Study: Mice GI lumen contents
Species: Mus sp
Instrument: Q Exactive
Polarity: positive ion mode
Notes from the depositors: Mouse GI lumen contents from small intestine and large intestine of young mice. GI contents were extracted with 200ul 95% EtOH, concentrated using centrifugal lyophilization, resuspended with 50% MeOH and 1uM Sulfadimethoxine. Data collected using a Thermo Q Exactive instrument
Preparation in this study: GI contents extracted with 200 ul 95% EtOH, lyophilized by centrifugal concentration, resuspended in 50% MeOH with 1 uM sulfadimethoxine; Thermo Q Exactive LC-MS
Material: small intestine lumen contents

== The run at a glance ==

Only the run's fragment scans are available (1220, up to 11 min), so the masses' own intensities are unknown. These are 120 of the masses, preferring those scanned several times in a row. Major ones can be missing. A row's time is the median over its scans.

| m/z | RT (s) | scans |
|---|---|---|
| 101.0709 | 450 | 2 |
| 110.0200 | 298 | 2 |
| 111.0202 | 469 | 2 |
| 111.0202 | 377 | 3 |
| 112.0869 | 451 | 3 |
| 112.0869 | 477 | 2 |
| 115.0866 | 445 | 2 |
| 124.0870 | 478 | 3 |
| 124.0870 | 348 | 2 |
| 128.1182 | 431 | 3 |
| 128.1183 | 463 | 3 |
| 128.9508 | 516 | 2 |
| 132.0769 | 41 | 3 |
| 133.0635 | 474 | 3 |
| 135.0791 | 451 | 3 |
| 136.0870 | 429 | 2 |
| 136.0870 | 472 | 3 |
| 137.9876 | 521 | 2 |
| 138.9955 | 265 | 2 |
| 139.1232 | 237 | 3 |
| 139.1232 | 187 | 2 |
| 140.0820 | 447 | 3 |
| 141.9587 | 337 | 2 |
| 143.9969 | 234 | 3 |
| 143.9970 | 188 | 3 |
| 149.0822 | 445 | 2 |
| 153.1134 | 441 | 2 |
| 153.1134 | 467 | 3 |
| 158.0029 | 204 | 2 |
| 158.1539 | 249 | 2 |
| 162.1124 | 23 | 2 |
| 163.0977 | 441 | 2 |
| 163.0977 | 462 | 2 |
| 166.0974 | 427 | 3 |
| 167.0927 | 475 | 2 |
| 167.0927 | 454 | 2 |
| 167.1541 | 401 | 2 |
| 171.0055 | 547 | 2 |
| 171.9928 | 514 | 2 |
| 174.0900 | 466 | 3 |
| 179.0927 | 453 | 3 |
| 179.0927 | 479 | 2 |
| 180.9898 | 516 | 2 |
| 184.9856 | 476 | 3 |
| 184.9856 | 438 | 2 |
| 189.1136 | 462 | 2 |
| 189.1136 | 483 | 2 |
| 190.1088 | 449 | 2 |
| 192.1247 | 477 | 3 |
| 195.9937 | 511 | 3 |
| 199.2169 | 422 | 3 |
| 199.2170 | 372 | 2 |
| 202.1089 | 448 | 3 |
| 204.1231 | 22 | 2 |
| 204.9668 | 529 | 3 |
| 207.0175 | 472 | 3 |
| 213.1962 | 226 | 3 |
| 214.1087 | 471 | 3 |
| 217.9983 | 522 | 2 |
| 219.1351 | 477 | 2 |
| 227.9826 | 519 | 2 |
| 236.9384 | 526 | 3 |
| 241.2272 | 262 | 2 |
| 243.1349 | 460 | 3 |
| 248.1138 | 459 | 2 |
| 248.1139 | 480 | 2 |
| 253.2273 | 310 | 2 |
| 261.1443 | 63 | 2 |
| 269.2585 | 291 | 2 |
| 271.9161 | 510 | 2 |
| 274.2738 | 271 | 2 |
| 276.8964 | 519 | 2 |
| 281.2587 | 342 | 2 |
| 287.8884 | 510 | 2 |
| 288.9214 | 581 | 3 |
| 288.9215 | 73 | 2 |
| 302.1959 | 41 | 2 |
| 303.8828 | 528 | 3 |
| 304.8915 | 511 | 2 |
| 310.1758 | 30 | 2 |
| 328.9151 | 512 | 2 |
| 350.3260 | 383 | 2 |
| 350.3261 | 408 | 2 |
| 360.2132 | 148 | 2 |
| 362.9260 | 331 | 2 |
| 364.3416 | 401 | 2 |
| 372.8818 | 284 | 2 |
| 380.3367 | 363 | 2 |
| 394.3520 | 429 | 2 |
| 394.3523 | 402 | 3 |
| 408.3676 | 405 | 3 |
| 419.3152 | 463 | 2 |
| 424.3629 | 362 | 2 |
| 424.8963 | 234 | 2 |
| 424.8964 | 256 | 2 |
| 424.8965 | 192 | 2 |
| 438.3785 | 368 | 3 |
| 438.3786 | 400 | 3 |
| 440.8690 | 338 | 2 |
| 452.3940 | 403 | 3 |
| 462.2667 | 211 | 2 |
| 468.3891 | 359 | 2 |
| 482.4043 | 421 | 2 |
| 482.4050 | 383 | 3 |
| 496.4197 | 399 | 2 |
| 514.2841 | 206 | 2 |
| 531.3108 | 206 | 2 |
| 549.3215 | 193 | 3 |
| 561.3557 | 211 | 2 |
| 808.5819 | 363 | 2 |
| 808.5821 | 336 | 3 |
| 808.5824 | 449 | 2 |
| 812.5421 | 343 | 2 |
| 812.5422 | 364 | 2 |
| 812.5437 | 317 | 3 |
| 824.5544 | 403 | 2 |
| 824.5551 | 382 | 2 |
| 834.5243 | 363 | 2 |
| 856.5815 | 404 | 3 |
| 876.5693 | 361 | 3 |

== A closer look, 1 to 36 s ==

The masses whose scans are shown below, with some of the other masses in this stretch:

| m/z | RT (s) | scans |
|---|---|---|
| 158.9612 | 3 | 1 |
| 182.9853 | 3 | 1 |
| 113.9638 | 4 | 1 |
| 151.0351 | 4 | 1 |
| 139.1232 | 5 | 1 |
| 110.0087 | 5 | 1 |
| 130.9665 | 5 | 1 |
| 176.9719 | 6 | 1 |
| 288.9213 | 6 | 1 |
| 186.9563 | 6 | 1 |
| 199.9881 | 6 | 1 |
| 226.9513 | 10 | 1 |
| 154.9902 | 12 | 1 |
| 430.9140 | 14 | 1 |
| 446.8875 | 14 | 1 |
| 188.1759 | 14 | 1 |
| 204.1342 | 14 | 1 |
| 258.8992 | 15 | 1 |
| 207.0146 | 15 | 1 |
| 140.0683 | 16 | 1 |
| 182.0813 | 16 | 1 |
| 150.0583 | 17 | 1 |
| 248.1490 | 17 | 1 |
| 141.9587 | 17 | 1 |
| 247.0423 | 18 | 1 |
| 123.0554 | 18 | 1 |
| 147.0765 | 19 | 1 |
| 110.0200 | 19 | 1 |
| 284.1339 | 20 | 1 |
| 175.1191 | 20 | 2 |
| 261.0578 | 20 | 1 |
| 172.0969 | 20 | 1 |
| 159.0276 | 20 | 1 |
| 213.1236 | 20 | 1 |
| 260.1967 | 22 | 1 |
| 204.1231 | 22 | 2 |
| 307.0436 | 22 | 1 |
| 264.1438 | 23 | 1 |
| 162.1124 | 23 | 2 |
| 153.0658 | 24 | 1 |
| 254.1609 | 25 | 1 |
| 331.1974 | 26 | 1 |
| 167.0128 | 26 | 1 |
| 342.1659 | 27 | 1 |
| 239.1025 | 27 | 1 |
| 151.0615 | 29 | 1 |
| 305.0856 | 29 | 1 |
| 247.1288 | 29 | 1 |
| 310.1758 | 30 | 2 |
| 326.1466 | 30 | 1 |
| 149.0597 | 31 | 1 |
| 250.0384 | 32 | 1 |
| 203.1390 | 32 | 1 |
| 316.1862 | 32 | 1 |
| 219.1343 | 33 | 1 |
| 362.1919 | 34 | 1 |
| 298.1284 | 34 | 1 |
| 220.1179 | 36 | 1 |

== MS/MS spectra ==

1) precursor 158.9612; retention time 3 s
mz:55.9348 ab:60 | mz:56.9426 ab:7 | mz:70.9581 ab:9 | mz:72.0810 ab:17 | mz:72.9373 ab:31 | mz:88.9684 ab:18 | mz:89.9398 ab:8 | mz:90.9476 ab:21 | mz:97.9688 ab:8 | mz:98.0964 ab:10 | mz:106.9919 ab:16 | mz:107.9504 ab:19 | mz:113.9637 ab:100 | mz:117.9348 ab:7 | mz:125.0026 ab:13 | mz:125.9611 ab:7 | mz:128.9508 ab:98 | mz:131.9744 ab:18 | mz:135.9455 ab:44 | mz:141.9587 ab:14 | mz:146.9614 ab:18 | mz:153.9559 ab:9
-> Likely inorganic or metal-containing ion. (p = 0.80)

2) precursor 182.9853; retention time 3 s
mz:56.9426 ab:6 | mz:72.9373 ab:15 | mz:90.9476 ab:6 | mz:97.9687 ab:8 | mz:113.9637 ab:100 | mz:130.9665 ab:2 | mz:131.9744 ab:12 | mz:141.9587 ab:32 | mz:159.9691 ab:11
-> Likely inorganic or metal-containing ion. (p = 0.80)

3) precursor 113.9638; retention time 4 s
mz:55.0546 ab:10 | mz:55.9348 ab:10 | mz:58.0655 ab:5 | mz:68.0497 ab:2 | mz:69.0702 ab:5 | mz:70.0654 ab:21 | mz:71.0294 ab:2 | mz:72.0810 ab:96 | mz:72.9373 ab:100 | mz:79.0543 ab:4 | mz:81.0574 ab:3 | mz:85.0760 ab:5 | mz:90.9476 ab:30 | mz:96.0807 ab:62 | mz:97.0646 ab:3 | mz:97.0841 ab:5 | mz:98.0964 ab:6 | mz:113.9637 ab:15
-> Probably not a sample metabolite as such: iron adduct ion, FeC2H4NO+. This scan alone may not settle the call. (p = 0.95)

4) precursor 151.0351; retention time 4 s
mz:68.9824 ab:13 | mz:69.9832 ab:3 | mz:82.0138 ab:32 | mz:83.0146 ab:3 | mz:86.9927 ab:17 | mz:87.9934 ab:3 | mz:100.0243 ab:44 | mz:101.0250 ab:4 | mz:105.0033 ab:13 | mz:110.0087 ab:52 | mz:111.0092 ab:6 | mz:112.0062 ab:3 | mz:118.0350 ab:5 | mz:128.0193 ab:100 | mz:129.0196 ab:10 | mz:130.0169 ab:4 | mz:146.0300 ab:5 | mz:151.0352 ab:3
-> Probably not a sample metabolite as such: magnesium adduct ion, MgC5H7N2O2+. (p = 0.79)

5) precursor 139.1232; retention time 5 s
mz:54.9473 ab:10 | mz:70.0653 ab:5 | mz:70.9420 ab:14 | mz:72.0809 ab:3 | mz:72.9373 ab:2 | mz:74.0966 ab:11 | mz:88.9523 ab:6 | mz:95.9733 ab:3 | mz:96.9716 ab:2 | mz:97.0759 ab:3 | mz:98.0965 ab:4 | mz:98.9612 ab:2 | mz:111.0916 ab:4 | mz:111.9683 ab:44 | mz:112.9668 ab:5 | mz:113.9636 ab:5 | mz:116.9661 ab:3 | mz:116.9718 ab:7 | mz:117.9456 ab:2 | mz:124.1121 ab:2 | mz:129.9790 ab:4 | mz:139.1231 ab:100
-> Ion formula probably C8H15N2+. The call may need more than this one scan.

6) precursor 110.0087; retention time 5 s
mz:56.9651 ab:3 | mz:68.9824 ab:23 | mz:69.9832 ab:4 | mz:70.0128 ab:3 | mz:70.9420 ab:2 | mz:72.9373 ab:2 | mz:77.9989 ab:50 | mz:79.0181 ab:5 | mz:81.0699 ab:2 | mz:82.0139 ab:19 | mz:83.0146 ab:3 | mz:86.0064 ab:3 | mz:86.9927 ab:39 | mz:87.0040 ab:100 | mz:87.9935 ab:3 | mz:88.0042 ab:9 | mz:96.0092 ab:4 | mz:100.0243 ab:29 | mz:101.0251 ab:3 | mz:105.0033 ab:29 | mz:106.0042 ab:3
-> Probably not a sample metabolite as such: magnesium adduct ion, MgC3H4NO2+. (p = 0.96)

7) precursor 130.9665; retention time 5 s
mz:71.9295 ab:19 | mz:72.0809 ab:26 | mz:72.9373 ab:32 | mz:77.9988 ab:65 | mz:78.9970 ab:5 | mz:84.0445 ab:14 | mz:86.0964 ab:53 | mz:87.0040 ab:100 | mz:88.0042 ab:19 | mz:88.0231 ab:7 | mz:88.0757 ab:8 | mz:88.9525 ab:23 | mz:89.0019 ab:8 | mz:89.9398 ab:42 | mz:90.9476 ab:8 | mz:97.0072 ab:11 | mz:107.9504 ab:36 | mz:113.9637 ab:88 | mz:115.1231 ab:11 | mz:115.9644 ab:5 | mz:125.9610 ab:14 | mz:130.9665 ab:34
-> Probably not a sample metabolite as such: iron adduct ion, FeC2H5NO2+. This scan alone may not settle the call. (p = 0.95)

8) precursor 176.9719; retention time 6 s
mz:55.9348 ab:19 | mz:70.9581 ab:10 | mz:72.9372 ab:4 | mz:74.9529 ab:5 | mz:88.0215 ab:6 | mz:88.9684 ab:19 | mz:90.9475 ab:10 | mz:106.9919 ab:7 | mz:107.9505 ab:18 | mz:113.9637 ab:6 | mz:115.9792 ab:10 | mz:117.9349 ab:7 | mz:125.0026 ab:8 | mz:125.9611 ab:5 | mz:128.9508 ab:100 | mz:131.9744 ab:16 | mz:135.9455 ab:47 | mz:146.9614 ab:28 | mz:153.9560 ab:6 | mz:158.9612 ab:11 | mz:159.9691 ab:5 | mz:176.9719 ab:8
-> Likely inorganic or metal-containing ion. (p = 0.80)

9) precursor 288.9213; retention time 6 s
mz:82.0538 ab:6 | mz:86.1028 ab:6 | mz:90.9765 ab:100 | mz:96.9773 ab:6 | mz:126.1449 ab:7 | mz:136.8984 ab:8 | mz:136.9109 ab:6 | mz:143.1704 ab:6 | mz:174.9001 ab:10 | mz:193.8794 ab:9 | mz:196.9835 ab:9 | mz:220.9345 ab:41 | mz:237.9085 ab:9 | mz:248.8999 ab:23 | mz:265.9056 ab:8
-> Likely inorganic or metal-containing ion. (p = 0.80)

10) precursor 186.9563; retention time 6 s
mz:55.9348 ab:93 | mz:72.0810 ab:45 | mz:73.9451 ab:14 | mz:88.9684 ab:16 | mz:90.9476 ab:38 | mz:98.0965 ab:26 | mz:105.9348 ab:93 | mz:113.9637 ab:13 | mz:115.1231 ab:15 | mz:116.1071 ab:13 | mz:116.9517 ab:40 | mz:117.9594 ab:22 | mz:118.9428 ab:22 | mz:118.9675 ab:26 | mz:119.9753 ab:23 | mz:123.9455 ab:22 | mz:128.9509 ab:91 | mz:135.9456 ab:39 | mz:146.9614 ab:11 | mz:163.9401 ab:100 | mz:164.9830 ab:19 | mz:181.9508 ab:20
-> Likely inorganic or metal-containing ion. (p = 0.80)

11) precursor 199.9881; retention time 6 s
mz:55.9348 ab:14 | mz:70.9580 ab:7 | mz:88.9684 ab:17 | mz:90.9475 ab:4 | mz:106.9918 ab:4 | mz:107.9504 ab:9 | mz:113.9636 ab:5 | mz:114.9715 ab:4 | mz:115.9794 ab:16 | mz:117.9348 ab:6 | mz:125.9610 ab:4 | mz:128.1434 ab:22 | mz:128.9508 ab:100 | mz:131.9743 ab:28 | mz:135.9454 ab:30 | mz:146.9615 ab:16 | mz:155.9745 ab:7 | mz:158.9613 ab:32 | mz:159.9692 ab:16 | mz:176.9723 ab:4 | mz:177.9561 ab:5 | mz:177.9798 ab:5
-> Likely inorganic or metal-containing ion. (p = 0.80)

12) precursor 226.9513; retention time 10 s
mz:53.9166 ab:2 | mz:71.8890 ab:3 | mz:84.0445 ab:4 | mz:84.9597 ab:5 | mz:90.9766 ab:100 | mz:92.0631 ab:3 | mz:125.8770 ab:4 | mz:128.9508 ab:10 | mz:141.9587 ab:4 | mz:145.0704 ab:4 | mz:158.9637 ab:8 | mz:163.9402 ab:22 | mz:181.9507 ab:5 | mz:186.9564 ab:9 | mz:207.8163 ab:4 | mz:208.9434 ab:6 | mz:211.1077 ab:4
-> Likely salt cluster ion. (p = 0.80)

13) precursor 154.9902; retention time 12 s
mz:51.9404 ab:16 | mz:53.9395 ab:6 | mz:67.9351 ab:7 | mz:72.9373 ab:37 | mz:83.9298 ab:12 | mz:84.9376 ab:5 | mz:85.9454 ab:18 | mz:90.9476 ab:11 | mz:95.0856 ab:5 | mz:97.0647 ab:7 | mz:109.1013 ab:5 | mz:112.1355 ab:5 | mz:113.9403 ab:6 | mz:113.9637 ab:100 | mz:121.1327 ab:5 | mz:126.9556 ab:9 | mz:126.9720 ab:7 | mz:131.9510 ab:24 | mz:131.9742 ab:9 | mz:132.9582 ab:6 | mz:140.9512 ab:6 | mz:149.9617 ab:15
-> Likely inorganic or metal-containing ion. (p = 0.80)

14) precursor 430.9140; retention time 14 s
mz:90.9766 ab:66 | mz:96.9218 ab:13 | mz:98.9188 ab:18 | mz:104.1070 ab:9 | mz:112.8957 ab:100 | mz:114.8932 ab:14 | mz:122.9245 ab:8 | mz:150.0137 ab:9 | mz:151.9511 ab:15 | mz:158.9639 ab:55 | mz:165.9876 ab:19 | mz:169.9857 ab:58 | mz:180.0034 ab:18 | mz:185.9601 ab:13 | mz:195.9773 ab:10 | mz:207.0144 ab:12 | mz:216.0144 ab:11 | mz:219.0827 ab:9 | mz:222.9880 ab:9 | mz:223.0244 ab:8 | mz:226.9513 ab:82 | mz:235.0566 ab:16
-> Likely salt cluster ion. This scan alone may not settle the call. (p = 0.60)

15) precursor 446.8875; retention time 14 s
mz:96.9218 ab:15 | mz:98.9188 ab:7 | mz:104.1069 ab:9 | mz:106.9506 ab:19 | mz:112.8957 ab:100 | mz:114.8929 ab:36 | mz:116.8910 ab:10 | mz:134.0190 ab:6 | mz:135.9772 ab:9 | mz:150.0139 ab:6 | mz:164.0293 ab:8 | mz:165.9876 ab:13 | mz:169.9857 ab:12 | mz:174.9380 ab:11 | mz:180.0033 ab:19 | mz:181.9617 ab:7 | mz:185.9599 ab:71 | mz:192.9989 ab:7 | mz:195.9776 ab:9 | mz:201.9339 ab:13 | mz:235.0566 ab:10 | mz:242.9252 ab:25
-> Likely inorganic or metal-containing ion. (p = 0.80)

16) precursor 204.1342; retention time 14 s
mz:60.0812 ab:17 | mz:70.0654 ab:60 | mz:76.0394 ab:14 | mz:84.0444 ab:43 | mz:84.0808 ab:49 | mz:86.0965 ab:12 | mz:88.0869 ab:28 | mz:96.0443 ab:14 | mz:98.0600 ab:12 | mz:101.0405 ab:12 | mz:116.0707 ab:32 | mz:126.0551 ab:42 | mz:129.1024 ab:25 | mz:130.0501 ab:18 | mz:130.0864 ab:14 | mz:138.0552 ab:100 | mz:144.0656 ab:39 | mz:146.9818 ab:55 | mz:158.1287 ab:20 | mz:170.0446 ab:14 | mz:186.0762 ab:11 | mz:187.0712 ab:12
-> Mass differences fit CH2O2 to 158.1287, C2H5NO2 to 129.1024. Low-mass fragments fit 144.0656 C6H10NO3+, 116.0707 C5H10NO2+, 84.0808 C5H10N+, 84.0444 C4H6NO+, 70.0654 C4H8N+. Often a marker: 84.0808 (lysine or pipecolate immonium), 84.0444 (glutamate or glutamine fragment), 70.0654 (proline immonium); isomers are possible.

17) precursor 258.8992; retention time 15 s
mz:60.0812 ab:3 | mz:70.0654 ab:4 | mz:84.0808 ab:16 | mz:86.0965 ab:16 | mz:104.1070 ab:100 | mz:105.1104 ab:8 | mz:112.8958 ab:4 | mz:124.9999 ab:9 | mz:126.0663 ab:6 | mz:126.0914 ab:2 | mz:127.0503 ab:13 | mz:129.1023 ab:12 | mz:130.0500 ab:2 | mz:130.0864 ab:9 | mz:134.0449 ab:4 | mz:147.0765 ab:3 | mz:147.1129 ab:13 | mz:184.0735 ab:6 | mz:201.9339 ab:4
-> Not annotated.

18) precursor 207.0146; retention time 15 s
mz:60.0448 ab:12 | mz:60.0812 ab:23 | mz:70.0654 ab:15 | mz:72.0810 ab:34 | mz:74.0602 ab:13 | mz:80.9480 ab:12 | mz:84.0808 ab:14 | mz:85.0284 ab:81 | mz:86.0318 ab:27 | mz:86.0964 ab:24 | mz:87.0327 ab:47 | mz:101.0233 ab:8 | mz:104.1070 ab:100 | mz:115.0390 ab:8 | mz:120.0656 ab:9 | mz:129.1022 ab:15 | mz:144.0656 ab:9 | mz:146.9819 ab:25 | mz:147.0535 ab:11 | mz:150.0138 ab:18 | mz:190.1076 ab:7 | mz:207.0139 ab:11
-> Low-mass fragments fit 101.0233 C4H5O3+, 85.0284 C4H5O2+. Often a marker: 85.0284 (the acylcarnitine marker); isomers are possible.

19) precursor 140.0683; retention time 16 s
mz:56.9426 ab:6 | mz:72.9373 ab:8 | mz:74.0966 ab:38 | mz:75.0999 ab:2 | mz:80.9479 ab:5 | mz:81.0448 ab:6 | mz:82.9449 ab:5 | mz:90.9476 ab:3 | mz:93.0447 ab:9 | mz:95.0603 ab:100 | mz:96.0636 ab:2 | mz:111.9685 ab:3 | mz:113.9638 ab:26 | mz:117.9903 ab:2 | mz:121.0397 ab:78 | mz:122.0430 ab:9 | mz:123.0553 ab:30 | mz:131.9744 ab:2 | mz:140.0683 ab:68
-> Composition C5H11NNaO2+; not identified further. Another ion of the same compound would help confirm this. Much of the strong signal is not assigned to this ion.

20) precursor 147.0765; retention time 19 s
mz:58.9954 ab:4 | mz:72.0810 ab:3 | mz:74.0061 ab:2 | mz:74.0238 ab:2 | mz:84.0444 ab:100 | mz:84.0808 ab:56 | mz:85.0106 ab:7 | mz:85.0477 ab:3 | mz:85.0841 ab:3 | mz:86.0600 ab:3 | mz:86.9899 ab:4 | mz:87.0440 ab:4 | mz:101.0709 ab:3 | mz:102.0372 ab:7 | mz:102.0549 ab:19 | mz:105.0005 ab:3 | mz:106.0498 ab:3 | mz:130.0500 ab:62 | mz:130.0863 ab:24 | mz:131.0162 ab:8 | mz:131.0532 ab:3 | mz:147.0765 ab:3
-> Composition C5H11N2O3+; not identified further. (p = 1.00) Class: Carboxylic acids and derivatives. Possibly formed in the source.

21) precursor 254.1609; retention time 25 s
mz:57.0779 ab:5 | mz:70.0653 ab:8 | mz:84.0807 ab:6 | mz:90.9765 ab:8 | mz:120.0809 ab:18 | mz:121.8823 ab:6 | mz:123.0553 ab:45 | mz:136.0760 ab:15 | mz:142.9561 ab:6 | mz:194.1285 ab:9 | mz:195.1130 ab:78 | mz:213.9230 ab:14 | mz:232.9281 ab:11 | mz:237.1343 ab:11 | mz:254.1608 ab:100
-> Ion formula probably C11H20N5O2+. (p = 0.60).
Possible structures for C11H19N5O2 [M+H]+ (probability):
Verpacamide A, NC(N)=NCCCC1NC(=O)C2CCCN2C1=O 0.48
none of these 0.52

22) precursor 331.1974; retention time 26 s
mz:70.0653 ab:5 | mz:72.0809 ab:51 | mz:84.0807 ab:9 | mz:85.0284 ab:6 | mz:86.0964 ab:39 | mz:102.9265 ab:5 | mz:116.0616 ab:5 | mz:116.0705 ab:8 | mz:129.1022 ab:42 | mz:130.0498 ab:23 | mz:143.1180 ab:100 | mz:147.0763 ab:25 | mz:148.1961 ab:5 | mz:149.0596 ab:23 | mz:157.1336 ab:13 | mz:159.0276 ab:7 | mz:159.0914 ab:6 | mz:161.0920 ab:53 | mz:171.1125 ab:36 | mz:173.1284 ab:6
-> C14H27N4O5+; most likely C14H26N4O5 as [M+H]+. No structure assigned. (p = 0.99) Class: Polypeptides.

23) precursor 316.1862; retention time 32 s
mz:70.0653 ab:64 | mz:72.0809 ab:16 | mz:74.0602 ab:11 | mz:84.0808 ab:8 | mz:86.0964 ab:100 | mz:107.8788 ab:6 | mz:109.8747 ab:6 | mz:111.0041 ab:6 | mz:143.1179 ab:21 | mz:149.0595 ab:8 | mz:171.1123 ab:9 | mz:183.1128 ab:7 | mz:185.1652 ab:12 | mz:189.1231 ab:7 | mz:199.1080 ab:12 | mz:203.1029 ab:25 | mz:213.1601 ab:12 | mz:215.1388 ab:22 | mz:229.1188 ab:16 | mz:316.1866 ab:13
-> C14H26N3O5+; most likely C14H25N3O5 as [M+H]+. No structure assigned. (p = 0.91)

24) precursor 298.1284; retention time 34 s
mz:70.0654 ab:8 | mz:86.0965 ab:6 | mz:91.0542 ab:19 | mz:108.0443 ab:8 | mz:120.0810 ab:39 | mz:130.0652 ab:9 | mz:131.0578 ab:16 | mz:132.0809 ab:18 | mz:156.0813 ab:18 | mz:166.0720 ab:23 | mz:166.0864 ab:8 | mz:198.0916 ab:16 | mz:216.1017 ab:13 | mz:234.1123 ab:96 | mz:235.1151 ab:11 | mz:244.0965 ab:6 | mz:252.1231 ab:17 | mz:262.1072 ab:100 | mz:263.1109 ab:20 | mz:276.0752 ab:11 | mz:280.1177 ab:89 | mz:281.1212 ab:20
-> C14H20NO6+; most likely C14H19NO6 as [M+H]+. No structure assigned. (p = 0.95). Class: Carboxylic acids and derivatives.
Possible structures for C14H19NO6 [M+H]+ (probability):
O=C(O)C(Cc1ccccc1)NCC1(O)OCC(O)C1O 0.24
O=C(O)C(Cc1ccccc1)NCC(=O)C(O)C(O)CO 0.19
none of these 0.57

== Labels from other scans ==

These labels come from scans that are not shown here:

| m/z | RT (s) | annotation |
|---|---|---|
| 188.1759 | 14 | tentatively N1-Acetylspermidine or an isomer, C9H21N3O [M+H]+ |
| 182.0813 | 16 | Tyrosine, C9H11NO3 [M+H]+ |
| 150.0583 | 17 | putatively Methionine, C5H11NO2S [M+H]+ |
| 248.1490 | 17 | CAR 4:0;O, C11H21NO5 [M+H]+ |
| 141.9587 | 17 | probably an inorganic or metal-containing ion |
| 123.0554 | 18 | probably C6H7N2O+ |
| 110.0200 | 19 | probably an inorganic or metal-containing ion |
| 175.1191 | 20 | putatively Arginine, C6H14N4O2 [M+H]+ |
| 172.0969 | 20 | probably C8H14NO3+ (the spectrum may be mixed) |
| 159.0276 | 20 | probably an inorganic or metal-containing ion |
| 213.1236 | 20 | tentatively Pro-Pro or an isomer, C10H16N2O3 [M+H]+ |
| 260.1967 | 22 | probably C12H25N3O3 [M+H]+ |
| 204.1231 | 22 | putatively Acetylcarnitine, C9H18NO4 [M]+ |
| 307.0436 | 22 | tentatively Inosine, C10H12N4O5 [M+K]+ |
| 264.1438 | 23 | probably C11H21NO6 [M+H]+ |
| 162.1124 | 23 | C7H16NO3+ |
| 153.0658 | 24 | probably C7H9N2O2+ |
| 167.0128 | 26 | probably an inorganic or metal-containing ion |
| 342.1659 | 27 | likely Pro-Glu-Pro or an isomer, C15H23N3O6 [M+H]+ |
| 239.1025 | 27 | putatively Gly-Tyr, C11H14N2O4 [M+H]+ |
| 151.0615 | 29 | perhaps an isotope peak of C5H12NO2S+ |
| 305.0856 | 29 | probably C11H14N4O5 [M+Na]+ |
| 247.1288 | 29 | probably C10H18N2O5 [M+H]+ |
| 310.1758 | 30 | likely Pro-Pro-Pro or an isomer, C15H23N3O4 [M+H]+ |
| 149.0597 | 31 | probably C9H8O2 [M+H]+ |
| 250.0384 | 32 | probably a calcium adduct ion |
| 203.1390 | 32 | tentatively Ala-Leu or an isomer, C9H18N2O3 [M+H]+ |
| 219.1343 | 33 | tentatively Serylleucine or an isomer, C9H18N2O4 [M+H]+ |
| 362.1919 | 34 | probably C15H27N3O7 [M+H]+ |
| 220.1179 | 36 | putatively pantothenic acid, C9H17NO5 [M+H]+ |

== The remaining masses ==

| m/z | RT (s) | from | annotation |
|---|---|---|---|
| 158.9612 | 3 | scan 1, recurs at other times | probably an inorganic or metal-containing ion (perhaps background, or a peak's tail) |
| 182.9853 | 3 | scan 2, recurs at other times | probably an inorganic or metal-containing ion (perhaps background, or a peak's tail) |
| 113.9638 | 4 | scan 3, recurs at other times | probably an iron adduct ion (perhaps background, or a peak's tail) |
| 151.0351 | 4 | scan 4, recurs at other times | probably a magnesium adduct ion (perhaps background, or a peak's tail) |
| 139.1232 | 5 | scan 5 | tentatively C8H15N2+ |
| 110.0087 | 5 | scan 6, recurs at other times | probably a magnesium adduct ion (perhaps background, or a peak's tail) |
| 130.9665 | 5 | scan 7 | probably an iron adduct ion |
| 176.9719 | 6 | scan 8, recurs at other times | probably an inorganic or metal-containing ion (perhaps background, or a peak's tail) |
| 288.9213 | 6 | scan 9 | probably an inorganic or metal-containing ion |
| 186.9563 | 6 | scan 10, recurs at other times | probably an inorganic or metal-containing ion (perhaps background, or a peak's tail) |
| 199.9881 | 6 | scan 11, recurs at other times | probably an inorganic or metal-containing ion (perhaps background, or a peak's tail) |
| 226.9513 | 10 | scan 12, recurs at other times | probably a salt cluster ion (perhaps background, or a peak's tail) |
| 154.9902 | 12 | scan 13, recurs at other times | probably an inorganic or metal-containing ion (perhaps background, or a peak's tail) |
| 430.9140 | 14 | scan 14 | probably a salt cluster ion |
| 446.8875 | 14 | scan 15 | probably an inorganic or metal-containing ion |
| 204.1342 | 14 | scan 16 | no label |
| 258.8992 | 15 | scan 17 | no label |
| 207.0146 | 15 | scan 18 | no label |
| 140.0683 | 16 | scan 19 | probably C5H11NNaO2+ (the spectrum may be mixed) |
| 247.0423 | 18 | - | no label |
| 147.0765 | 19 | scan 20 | C5H11N2O3+ |
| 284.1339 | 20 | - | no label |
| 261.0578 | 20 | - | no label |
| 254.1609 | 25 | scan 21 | tentatively C11H20N5O2+ |
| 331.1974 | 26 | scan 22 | probably C14H26N4O5 [M+H]+ |
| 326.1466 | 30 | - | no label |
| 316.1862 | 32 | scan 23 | probably C14H25N3O5 [M+H]+ |
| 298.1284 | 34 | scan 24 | probably C14H19NO6 [M+H]+ |